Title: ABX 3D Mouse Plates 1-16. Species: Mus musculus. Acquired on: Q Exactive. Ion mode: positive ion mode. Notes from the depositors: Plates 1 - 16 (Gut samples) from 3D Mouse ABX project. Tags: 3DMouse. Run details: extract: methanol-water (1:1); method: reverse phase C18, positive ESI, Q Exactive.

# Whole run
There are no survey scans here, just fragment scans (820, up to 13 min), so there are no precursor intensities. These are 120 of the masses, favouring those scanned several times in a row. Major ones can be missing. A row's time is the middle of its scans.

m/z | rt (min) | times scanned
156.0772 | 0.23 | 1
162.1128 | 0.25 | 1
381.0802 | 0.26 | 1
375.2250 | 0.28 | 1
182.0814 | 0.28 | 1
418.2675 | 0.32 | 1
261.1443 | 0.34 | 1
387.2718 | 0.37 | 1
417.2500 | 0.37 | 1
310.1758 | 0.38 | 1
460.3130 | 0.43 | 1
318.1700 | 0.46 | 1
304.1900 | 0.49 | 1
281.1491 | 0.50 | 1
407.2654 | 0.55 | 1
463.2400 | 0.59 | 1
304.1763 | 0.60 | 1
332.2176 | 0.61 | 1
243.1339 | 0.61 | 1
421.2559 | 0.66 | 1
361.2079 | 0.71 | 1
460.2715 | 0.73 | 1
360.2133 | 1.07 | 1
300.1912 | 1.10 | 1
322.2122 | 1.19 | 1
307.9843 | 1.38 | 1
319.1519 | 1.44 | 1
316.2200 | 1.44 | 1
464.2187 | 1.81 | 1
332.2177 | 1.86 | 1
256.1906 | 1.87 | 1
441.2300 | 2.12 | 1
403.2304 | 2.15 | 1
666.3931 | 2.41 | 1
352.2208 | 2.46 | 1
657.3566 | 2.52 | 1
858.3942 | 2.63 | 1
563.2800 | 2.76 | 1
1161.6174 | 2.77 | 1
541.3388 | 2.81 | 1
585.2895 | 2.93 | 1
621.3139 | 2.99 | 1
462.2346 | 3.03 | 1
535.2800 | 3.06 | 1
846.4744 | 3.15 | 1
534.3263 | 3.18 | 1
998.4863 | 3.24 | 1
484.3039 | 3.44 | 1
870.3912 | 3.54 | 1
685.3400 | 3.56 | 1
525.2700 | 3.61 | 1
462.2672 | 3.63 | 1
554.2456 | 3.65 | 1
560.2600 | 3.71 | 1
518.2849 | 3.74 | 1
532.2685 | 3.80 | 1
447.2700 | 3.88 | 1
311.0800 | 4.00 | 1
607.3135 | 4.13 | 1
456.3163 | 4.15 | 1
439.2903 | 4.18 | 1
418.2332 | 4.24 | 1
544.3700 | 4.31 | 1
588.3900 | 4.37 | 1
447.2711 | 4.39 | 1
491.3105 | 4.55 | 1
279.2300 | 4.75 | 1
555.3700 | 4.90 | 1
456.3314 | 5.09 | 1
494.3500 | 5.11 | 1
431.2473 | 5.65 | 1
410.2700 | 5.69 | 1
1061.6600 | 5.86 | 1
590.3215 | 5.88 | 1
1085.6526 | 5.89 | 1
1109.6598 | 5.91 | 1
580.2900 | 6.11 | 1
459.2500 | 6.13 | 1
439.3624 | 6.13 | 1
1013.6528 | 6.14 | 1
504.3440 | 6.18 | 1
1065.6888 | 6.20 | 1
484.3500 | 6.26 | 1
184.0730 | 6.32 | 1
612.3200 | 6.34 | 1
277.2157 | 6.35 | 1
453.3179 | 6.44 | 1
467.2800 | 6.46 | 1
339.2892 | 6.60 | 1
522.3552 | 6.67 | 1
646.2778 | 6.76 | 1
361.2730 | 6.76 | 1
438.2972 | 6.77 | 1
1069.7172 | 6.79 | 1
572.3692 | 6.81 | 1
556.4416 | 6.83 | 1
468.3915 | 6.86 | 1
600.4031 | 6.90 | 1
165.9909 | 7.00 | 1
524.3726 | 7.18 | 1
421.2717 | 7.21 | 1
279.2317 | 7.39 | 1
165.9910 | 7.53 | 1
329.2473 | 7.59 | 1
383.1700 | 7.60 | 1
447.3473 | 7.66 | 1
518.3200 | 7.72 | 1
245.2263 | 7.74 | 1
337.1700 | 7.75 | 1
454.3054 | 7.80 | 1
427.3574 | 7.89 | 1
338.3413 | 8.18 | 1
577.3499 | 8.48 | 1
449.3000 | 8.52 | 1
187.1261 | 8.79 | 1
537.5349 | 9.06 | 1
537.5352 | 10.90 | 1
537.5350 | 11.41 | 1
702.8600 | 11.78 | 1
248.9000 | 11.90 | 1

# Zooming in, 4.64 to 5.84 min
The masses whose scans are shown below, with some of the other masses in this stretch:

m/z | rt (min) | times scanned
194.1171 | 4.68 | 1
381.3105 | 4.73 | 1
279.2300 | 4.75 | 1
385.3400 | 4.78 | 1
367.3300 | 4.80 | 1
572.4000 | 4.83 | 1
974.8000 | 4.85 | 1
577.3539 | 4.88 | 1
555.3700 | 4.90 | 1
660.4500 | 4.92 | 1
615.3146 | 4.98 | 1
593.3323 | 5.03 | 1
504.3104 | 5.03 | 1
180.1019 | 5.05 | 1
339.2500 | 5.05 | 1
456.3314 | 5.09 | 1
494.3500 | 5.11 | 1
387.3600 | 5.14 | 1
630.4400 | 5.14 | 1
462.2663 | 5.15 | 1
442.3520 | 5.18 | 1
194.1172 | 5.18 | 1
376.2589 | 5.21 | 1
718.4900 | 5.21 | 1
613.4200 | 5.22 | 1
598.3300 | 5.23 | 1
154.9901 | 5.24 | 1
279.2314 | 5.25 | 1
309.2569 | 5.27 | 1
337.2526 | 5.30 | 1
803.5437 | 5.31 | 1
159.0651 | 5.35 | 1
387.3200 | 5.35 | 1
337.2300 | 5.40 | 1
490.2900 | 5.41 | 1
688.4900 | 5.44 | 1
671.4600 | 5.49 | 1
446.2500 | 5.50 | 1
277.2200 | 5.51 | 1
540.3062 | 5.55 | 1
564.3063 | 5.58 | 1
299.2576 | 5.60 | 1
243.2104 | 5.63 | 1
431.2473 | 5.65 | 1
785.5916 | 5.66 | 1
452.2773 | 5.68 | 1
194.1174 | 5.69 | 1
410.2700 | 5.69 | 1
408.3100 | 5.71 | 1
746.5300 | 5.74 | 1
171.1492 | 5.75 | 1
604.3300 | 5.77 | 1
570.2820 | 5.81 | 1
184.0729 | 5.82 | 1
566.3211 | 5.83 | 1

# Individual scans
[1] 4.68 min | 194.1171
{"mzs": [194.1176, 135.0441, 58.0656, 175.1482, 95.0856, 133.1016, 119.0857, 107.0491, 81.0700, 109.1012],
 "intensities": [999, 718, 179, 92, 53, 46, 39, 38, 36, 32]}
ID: Composition C11H16NO2+; not identified further.
Peak formulas, by exact mass:
58.0656 C3H8N+
81.0700 C6H9+
95.0856 C7H11+
107.0491 C7H7O+
109.1012 C8H13+
119.0857 C9H11+
133.1016 C10H13+
135.0441 C8H7O2+
194.1176 precursor

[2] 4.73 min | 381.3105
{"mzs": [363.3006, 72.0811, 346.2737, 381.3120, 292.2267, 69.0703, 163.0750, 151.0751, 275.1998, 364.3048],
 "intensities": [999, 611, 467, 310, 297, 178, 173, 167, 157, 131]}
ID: Ion C22H41N2O3+, likely [M+H]+ of C22H40N2O3; structure open.
Peak formulas, by exact mass:
69.0703 C5H9+
72.0811 C4H10N+
151.0751 C9H11O2+
163.0750 C10H11O2+
292.2267 C18H30NO2+
346.2737 C22H36NO2+
363.3006 C22H39N2O2+
381.3120 precursor

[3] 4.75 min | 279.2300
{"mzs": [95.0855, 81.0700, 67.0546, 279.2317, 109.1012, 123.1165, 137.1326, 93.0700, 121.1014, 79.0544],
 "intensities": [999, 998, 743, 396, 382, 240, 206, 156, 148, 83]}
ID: Composition C18H31O2+; not identified further. Class: Fatty Acyls.
Peak formulas, by exact mass:
67.0546 C5H7+
79.0544 C6H7+
81.0700 C6H9+
93.0700 C7H9+
95.0855 C7H11+
109.1012 C8H13+
121.1014 C9H13+
123.1165 C9H15+
137.1326 C10H17+
279.2317 precursor

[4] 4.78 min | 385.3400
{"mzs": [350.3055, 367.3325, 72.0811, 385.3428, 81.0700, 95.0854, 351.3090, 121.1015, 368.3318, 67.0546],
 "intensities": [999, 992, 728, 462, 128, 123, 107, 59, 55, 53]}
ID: Ion C22H45N2O3+, likely [M+H]+ of C22H44N2O3; structure open.
Peak formulas, by exact mass:
67.0546 C5H7+
72.0811 C4H10N+
81.0700 C6H9+
95.0854 C7H11+
121.1015 C9H13+
350.3055 C22H40NO2+
367.3325 C22H43N2O2+
385.3428 precursor

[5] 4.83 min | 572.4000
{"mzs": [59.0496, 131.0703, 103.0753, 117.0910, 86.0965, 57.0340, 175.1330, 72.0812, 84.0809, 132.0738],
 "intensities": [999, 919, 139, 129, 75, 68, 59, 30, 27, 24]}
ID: Ion C27H58NO11+, likely [M+NH4]+ of C27H54O11; structure open.
Peak formulas, by exact mass:
57.0340 C3H5O+
59.0496 C3H7O+
103.0753 C5H11O2+
117.0910 C6H13O2+
131.0703 C6H11O3+
175.1330 C9H19O3+
Chance of each structure for C27H54O11 [M+NH4]+:
0.10 CC(O)COC(C)COC(C)COC(C)COC(C)COC(C)COC(C)COC(C)COC(C)C(=O)O (in silico)
0.08 CC(O)COC(C)COC(C)COC(C)C(=O)OC(C)COC(C)COC(C)COC(C)COC(C)CO
0.07 CC(O)COC(C)COC(C)COC(C)COC(C)COC(C)COC(C)COC(C)COCCC(=O)O
0.75 other

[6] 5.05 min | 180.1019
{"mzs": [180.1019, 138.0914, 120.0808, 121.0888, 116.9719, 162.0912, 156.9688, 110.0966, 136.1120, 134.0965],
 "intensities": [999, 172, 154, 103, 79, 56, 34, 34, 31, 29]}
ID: Composition C10H14NO2+; not identified further.
Peak formulas, by exact mass:
110.0966 C7H12N+
120.0808 C8H10N+
121.0888 C8H11N+•
134.0965 C9H12N+
136.1120 C9H14N+
138.0914 C8H12NO+
162.0912 C10H12NO+
180.1019 precursor

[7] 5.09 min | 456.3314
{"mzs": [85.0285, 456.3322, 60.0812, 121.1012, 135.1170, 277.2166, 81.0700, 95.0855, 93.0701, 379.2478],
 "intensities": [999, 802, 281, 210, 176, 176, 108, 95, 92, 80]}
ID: CAR 18:2;O2, C25H45NO6, [M+H]+; acylcarnitine by its class-specific fragments. The places of the oxygens and of any double bond are not determined.
Peak formulas, by exact mass:
60.0812 C3H10N+
81.0700 C6H9+
85.0285 C4H5O2+
93.0701 C7H9+
95.0855 C7H11+
121.1012 C9H13+
135.1170 C10H15+
277.2166 C18H29O2+
379.2478 C22H35O5+
456.3322 precursor

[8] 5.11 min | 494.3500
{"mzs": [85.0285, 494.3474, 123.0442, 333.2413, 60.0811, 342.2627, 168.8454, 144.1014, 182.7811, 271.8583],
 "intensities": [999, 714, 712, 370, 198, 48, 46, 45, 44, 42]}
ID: acylcarnitine; CAR 21:4;O2; C28H47NO6; [M+H]+.
Peak formulas, by exact mass:
60.0811 C3H10N+
85.0285 C4H5O2+
123.0442 C7H7O2+
144.1014 C7H14NO2+
333.2413 C21H33O3+
342.2627 C19H36NO4+
494.3474 precursor

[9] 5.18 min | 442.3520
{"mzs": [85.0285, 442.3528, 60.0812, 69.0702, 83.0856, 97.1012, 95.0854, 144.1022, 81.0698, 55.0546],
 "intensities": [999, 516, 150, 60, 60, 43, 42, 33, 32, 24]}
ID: Fragments are those of a acylcarnitine. Mass fits CAR 18:1;O, C25H47NO5, as [M+H]+.
Peak formulas, by exact mass:
60.0812 C3H10N+
69.0702 C5H9+
83.0856 C6H11+
85.0285 C4H5O2+
95.0854 C7H11+
97.1012 C7H13+
442.3528 precursor

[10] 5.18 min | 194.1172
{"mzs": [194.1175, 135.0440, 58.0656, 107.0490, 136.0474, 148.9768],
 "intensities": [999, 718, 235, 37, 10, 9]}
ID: Tentatively (4-carboxyphenyl)methyl-trimethylazanium, C[N+](C)(C)Cc1ccc(C(=O)O)cc1 (C11H16NO2, [M]+).
Peak formulas, by exact mass:
58.0656 C3H8N+
107.0490 C7H7O+
135.0440 C8H7O2+
194.1175 precursor
Chance of each structure for C11H16NO2 [M]+:
0.58 (4-carboxyphenyl)methyl-trimethylazanium, C[N+](C)(C)Cc1ccc(C(=O)O)cc1
0.06 (3-carboxyphenyl)methyl-trimethylazanium, C[N+](C)(C)Cc1cccc(C(=O)O)c1
0.36 other

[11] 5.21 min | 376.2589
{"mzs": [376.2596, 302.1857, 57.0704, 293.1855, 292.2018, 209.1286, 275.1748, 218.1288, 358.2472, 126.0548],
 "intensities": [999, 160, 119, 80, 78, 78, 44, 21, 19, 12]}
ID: Likely CC(C)(C)C(=O)Nc1cc(NC(=O)C(C)(C)C)cc(NC(=O)C(C)(C)C)c1 (C21H33N3O3, [M+H]+). Class: Benzene and substituted derivatives.
Peak formulas, by exact mass:
57.0704 C4H9+ from *C(C)(C)C
126.0548 C6H8NO2+
209.1286 C11H17N2O2+
218.1288 C12H16N3O+
275.1748 C16H23N2O2+ from *c1cc(NC(=O)C(C)(C)C)cc(NC(=O)C(C)(C)C)c1
292.2018 C16H26N3O2+ from *Nc1cc(NC(=O)C(C)(C)C)cc(NC(=O)C(C)(C)C)c1
293.1855 C16H25N2O3+
302.1857 C17H24N3O2+
376.2596 precursor
Chance of each structure for C21H33N3O3 [M+H]+:
0.76 CC(C)(C)C(=O)Nc1cc(NC(=O)C(C)(C)C)cc(NC(=O)C(C)(C)C)c1
0.24 other

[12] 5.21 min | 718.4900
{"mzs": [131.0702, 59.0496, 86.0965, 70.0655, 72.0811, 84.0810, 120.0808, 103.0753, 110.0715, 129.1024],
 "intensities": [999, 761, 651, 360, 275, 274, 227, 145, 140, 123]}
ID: Formula candidates: C41H68NO9+, score 0.50. The first would be C41H67NO9 as [M+H]+. Under C41H68NO9+: assigned product ions: 131.0702 C6H11O3+, 120.0808 C8H10N+, 103.0753 C5H11O2+, 86.0965 C5H12N+, 84.0810 C5H10N+, 72.0811 C4H10N+, 70.0655 C4H8N+, 59.0496 C3H7O+. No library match.

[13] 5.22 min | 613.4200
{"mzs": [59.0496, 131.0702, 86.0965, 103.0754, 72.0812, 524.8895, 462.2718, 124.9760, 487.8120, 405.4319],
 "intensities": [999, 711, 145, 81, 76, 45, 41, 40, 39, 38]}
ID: Low-mass fragments fit 131.0702 C6H11O3+, 103.0754 C5H11O2+, 86.0965 C5H12N+, 72.0812 C4H10N+, 59.0496 C3H7O+. Formula candidates: C36H57N2O6+, score 0.35. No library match.

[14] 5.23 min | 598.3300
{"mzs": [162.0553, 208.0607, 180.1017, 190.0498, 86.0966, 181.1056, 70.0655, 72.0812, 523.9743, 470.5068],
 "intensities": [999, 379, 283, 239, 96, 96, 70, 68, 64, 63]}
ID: Low-mass fragments fit 86.0966 C5H12N+, 72.0812 C4H10N+, 70.0655 C4H8N+. No confident formula. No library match.

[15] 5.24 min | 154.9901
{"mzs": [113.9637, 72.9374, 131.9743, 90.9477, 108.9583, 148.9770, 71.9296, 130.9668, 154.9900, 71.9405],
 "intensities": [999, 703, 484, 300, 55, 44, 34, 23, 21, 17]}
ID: Likely inorganic or metal-containing ion.

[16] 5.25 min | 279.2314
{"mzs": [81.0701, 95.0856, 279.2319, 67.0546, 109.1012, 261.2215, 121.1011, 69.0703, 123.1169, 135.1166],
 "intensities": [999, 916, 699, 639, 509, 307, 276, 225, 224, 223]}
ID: Composition C18H31O2+; not identified further. Class: Fatty Acyls.
Peak formulas, by exact mass:
67.0546 C5H7+
69.0703 C5H9+
81.0701 C6H9+
95.0856 C7H11+
109.1012 C8H13+
121.1011 C9H13+
123.1169 C9H15+
135.1166 C10H15+
261.2215 C18H29O+
279.2319 precursor

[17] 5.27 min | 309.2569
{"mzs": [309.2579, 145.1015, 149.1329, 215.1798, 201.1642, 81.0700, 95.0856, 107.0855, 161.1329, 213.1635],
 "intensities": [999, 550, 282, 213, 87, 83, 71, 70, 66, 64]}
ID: Composition C23H33+; not identified further. May be an in-source fragment.
Peak formulas, by exact mass:
81.0700 C6H9+
95.0856 C7H11+
107.0855 C8H11+
145.1015 C11H13+
149.1329 C11H17+
161.1329 C12H17+
201.1642 C15H21+
213.1635 C16H21+
215.1798 C16H23+
309.2579 precursor

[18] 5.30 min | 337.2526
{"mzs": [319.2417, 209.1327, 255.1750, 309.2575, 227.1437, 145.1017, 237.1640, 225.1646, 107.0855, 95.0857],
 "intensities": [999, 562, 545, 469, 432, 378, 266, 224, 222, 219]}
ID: Composition C24H33O+; not identified further.
Peak formulas, by exact mass:
95.0857 C7H11+
107.0855 C8H11+
145.1017 C11H13+
209.1327 C16H17+
225.1646 C17H21+
227.1437 C16H19O+
237.1640 C18H21+
255.1750 C18H23O+
309.2575 C23H33+
319.2417 C24H31+

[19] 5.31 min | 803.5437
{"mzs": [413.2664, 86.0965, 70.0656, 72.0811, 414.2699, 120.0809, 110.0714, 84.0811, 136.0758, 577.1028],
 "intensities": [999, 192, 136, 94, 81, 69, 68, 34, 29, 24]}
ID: Low-mass fragments fit 120.0809 C8H10N+, 110.0714 C5H8N3+, 86.0965 C5H12N+, 72.0811 C4H10N+, 70.0656 C4H8N+. Possible markers: 86.0965 (leucine or isoleucine immonium). No confident formula. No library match.

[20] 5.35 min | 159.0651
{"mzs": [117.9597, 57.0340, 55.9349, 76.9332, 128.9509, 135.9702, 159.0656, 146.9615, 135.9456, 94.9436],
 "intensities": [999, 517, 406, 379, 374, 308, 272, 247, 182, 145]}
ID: Ion C7H11O4+, likely [M+H]+ of C7H10O4; structure open. Much of the strong signal is not assigned to this ion.

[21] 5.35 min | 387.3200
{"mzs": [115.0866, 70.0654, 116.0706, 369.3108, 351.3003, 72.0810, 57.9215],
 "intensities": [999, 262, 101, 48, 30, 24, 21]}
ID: Tentatively 3-hydroxyhexadecanoyl ornithine, CCCCCCCCCCCCCC(O)CC(=O)NC(CCCN)C(=O)O or a related isomer (C21H42N2O4, [M+H]+). Class: Carboxylic acids and derivatives.
Peak formulas, by exact mass:
70.0654 C4H8N+
115.0866 C5H11N2O+
116.0706 C5H10NO2+
369.3108 C21H41N2O3+

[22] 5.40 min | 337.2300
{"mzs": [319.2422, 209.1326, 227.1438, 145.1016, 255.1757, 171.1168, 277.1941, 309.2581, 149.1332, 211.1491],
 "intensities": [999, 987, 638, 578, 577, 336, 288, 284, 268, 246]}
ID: Low-mass fragments fit 149.1332 C11H17+, 145.1016 C11H13+. No confident formula. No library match.

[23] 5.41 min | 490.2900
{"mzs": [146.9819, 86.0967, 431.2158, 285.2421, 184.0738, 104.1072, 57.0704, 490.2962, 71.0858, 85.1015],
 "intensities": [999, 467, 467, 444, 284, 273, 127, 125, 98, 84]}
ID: Level 3: C22H46NO7P | [M+Na]+ | LPC 14:0 or isomer. Belongs to lysophosphatidylcholine.
Peak formulas, by exact mass:
57.0704 C4H9+
71.0858 C5H11+
85.1015 C6H13+
86.0967 C5H12N+
104.1072 C5H14NO+
146.9819 C2H5NaO4P+
285.2421 C17H33O3+
431.2158 C19H37NaO7P+
490.2962 precursor

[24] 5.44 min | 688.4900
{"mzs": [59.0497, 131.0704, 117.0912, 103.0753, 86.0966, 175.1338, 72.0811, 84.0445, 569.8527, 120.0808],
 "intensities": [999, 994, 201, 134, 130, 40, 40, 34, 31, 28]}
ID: Formula candidates: C37H71NO8P+, score 0.70; C39H66N3O7+, score 0.23. The first would be C37H70NO8P as [M+H]+. Under C37H71NO8P+: peaks explained: 131.0704 C6H11O3+, 117.0912 C6H13O2+, 103.0753 C5H11O2+, 86.0966 C5H12N+, 59.0497 C3H7O+. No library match.

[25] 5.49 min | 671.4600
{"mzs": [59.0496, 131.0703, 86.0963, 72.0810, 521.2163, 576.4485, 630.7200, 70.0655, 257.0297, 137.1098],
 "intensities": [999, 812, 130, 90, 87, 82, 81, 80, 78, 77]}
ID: Low-mass fragments fit 131.0703 C6H11O3+, 86.0963 C5H12N+, 72.0810 C4H10N+, 70.0655 C4H8N+, 59.0496 C3H7O+. Formula candidates: C32H68N2O10P+, score 0.17. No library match.

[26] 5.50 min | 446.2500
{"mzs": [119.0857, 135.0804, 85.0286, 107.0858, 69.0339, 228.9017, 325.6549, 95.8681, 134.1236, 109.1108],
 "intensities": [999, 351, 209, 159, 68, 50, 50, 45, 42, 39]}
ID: Low-mass fragments fit 135.0804 C9H11O+, 119.0857 C9H11+, 107.0858 C8H11+, 85.0286 C4H5O2+, 69.0339 C4H5O+. Formula candidates: C20H36N3O8+, score 0.38. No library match.

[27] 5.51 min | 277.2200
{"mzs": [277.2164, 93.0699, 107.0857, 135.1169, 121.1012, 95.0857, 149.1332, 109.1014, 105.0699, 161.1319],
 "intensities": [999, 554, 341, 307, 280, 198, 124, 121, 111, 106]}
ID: Formula candidates: C15H33O2S+, score 0.11. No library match.

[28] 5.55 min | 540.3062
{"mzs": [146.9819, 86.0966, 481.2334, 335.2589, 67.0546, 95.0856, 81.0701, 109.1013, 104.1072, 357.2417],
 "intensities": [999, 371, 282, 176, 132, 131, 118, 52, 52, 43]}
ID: Tentatively the lipid LPC 18:3 (C26H48NO7P, [M+Na]+).
Peak formulas, by exact mass:
67.0546 C5H7+
81.0701 C6H9+
86.0966 C5H12N+
95.0856 C7H11+
104.1072 C5H14NO+
109.1013 C8H13+
146.9819 C2H5NaO4P+
335.2589 C21H35O3+
481.2334 C23H39NaO7P+

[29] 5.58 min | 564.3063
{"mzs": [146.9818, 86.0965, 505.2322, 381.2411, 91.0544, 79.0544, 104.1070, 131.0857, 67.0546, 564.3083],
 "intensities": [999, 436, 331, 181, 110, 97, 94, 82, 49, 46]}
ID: Probably LPC 20:5, C28H48NO7P, as [M+Na]+.
Peak formulas, by exact mass:
67.0546 C5H7+
79.0544 C6H7+
86.0965 C5H12N+
91.0544 C7H7+
104.1070 C5H14NO+
131.0857 C10H11+
146.9818 C2H5NaO4P+
505.2322 C25H39NaO7P+
564.3083 precursor

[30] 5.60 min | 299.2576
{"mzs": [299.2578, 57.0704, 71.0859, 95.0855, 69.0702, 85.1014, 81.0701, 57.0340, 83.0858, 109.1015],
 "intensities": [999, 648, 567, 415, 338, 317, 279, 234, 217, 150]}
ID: Composition C18H35O3+; not identified further. Class: Glycerolipids.
Peak formulas, by exact mass:
57.0340 C3H5O+
57.0704 C4H9+
69.0702 C5H9+
71.0859 C5H11+
81.0701 C6H9+
83.0858 C6H11+
85.1014 C6H13+
95.0855 C7H11+
109.1015 C8H13+
299.2578 precursor

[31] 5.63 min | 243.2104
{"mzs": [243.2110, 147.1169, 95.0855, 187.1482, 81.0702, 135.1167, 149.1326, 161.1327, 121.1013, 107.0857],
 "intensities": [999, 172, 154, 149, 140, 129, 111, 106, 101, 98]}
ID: Composition C18H27+; not identified further.
Peak formulas, by exact mass:
81.0702 C6H9+
95.0855 C7H11+
107.0857 C8H11+
121.1013 C9H13+
135.1167 C10H15+
147.1169 C11H15+
149.1326 C11H17+
161.1327 C12H17+
187.1482 C14H19+
243.2110 precursor

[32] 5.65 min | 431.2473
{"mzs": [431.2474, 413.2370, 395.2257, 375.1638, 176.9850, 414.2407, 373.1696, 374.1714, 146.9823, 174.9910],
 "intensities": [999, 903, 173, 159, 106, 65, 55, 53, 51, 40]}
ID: Tentative composition C28H32FN2O+. A better scan would help confirm this.
Peak formulas, by exact mass:
373.1696 C24H22FN2O+
395.2257 C28H29NO+•
413.2370 C28H30FN2+
431.2474 precursor

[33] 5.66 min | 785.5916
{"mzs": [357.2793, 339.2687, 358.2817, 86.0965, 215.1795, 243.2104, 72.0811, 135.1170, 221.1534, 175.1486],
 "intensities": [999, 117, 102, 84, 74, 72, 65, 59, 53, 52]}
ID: Composition C48H81O8+; not identified further. Class: Steroids and steroid derivatives.
Peak formulas, by exact mass:
135.1170 C10H15+
175.1486 C13H19+
215.1795 C16H23+
221.1534 C14H21O2+
243.2104 C18H27+
339.2687 C24H35O+
357.2793 C24H37O2+
Chance of each structure for C24H40O4 [2M+H]+:
0.06 ChenoDeoxyCholic acid, CC(CCC(=O)O)C1CCC2C3C(O)CC4CC(O)CCC4(C)C3CCC12C
0.06 Hyodeoxycholic acid, CC(CCC(=O)O)C1CCC2C3CC(O)C4CC(O)CCC4(C)C3CCC12C
0.06 Deoxycholic acid, CC(CCC(=O)O)C1CCC2C3CCC4CC(O)CCC4(C)C3CC(O)C12C
0.04 1beta,3alpha-Dihydroxy-5beta-cholan-24-oic Acid, CC(CCC(=O)O)C1CCC2C3CCC4CC(O)CC(O)C4(C)C3CCC12C
0.03 CC(CCC(=O)O)C1CCC2C3CCC4CC(O)CCC4(C)C3C(O)CC12C
0.75 other

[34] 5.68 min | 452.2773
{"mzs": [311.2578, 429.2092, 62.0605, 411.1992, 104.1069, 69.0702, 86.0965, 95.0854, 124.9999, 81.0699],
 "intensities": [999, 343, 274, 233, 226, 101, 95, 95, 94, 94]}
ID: Fragments are those of a lysophosphatidylethanolamine. Mass fits LPE 16:1, C21H42NO7P, as [M+H]+.
Peak formulas, by exact mass:
62.0605 C2H8NO+
69.0702 C5H9+
81.0699 C6H9+
95.0854 C7H11+
311.2578 C19H35O3+

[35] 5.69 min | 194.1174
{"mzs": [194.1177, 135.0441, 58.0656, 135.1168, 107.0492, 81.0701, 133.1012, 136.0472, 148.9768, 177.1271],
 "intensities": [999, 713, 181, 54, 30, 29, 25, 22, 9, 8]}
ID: Composition C11H16NO2+; not identified further.
Peak formulas, by exact mass:
58.0656 C3H8N+
81.0701 C6H9+
107.0492 C7H7O+
135.0441 C8H7O2+
135.1168 C10H15+
194.1177 precursor

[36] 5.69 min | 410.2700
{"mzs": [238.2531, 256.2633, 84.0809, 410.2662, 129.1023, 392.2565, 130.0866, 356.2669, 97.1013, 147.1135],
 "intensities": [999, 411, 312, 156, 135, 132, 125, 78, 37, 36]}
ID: Formula candidates: C26H36NO3+, score 0.81. Under C26H36NO3+: assigned product ions: 130.0866 C6H12NO2+, 84.0809 C5H10N+. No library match.

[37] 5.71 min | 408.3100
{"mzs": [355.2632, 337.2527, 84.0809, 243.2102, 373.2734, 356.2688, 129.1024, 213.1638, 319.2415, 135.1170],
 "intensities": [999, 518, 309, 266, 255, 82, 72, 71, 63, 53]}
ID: Composition C24H42NO4+; not identified further. Class: Steroids and steroid derivatives.
Peak formulas, by exact mass:
135.1170 C10H15+
213.1638 C16H21+
243.2102 C18H27+
319.2415 C24H31+
337.2527 C24H33O+
355.2632 C24H35O2+
373.2734 C24H37O3+

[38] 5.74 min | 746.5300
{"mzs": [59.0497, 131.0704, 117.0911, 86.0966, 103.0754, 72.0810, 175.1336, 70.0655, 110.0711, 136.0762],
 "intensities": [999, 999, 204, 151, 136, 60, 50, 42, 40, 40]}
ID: Tentative composition C36H76NO14+.
Peak formulas, by exact mass:
59.0497 C3H7O+
103.0754 C5H11O2+
117.0911 C6H13O2+
131.0704 C6H11O3+
175.1336 C9H19O3+

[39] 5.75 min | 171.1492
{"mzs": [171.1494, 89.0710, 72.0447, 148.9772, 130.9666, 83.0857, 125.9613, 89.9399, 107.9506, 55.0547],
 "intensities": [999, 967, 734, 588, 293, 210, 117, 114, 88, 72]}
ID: Tentatively 3-Cyclohexyl-1,1-dimethylurea, CN(C)C(=O)NC1CCCCC1 or a related isomer (C9H18N2O, [M+H]+).
Peak formulas, by exact mass:
55.0547 C4H7+
72.0447 C3H6NO+
83.0857 C6H11+
89.0710 C3H9N2O+
171.1494 precursor
Chance of each structure for C9H18N2O [M+H]+:
0.35 3-Cyclohexyl-1,1-dimethylurea, CN(C)C(=O)NC1CCCCC1
0.65 other

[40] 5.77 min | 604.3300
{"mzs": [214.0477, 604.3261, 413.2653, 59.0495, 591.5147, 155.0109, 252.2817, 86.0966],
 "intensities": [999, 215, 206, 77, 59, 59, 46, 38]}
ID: Low-mass fragments fit 59.0495 C3H7O+. Formula candidates: C27H51NNaO12+, score 0.13. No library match.

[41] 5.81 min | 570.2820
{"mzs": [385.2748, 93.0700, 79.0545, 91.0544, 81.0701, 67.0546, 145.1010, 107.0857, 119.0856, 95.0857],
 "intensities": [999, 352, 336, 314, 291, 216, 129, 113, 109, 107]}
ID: Probably LPS 22:6, C28H44NO9P, as [M+H]+.
Peak formulas, by exact mass:
67.0546 C5H7+
79.0545 C6H7+
81.0701 C6H9+
91.0544 C7H7+
93.0700 C7H9+
95.0857 C7H11+
107.0857 C8H11+
119.0856 C9H11+
145.1010 C11H13+
385.2748 C25H37O3+

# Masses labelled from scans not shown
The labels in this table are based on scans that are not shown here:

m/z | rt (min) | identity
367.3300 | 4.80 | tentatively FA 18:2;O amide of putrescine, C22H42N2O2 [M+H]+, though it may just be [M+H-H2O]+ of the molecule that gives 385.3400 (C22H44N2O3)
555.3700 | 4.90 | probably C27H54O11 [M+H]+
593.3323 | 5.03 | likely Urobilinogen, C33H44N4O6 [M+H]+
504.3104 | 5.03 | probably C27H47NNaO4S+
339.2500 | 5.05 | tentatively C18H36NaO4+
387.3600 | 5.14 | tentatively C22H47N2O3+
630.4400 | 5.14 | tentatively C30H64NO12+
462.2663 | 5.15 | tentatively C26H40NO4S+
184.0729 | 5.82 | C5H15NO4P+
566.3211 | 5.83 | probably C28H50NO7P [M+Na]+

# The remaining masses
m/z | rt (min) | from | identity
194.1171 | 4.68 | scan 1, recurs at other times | C11H16NO2+ (perhaps background, or a peak's tail)
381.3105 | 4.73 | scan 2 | probably C22H40N2O3 [M+H]+
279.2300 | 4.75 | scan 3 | C18H31O2+
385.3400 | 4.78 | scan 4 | probably C22H44N2O3 [M+H]+
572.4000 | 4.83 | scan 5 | probably C27H54O11 [M+NH4]+
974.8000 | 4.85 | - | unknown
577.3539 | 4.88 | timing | probably [M+Na]+ of the molecule that gives 572.4000 (C27H54O11)
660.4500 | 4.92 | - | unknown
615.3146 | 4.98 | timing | probably [M+Na]+ of the molecule that gives 593.3323 (likely Urobilinogen)
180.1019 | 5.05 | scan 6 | C10H14NO2+
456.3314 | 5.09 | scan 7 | CAR 18:2;O2, C25H45NO6 [M+H]+
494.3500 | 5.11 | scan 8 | CAR 21:4;O2, C28H47NO6 [M+H]+
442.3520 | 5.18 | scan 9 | CAR 18:1;O, C25H47NO5 [M+H]+
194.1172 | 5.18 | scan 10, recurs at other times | tentatively (4-carboxyphenyl)methyl-trimethylazanium, C11H16NO2 [M]+, usually a lab contaminant (perhaps background, or a peak's tail)
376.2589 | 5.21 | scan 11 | likely CC(C)(C)C(=O)Nc1cc(NC(=O)C(C)(C)C)cc(NC(=O)C(C)(C)C)c1, C21H33N3O3 [M+H]+, usually a lab contaminant
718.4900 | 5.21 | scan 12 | unknown
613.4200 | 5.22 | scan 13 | unknown
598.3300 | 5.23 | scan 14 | unknown
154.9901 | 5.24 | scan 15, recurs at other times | probably an inorganic or metal-containing ion (perhaps background, or a peak's tail)
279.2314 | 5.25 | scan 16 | C18H31O2+
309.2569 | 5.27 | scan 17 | probably C23H33+
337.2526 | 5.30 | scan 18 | C24H33O+
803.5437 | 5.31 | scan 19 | unknown
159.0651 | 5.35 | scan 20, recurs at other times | probably C7H10O4 [M+H]+ (the spectrum may be mixed) (perhaps background, or a peak's tail)
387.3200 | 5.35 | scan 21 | tentatively 3-hydroxyhexadecanoyl ornithine or an isomer, C21H42N2O4 [M+H]+
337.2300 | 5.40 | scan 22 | unknown
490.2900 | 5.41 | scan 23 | tentatively LPC 14:0 or an isomer, C22H46NO7P [M+Na]+
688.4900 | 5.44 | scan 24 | unknown
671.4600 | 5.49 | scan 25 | unknown
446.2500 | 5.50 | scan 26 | unknown
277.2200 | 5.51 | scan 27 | unknown
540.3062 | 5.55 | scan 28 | tentatively LPC 18:3, C26H48NO7P [M+Na]+
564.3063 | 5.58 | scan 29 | likely LPC 20:5, C28H48NO7P [M+Na]+
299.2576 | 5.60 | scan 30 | C18H35O3+
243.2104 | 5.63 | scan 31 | C18H27+
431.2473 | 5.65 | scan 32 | tentatively C28H32FN2O+
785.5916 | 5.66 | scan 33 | C48H81O8+
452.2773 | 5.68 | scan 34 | LPE 16:1, C21H42NO7P [M+H]+
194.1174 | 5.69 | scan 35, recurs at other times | C11H16NO2+ (perhaps background, or a peak's tail)
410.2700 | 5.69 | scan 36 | unknown
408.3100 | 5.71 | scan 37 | C24H42NO4+
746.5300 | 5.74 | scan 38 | tentatively C36H76NO14+
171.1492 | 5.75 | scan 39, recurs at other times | tentatively 3-Cyclohexyl-1,1-dimethylurea or an isomer, C9H18N2O [M+H]+ (perhaps background, or a peak's tail)
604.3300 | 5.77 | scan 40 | unknown
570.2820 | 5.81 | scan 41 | likely LPS 22:6, C28H44NO9P [M+H]+

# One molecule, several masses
- At 4.83 min, 2 masses probably come from one molecule, C27H54O11: 572.4000 [M+NH4]+ and 577.3539 [M+Na]+.
- At 5.03 min, 2 masses probably come from one molecule, likely Urobilinogen (C33H44N4O6): 593.3323 [M+H]+ and 615.3146 [M+Na]+.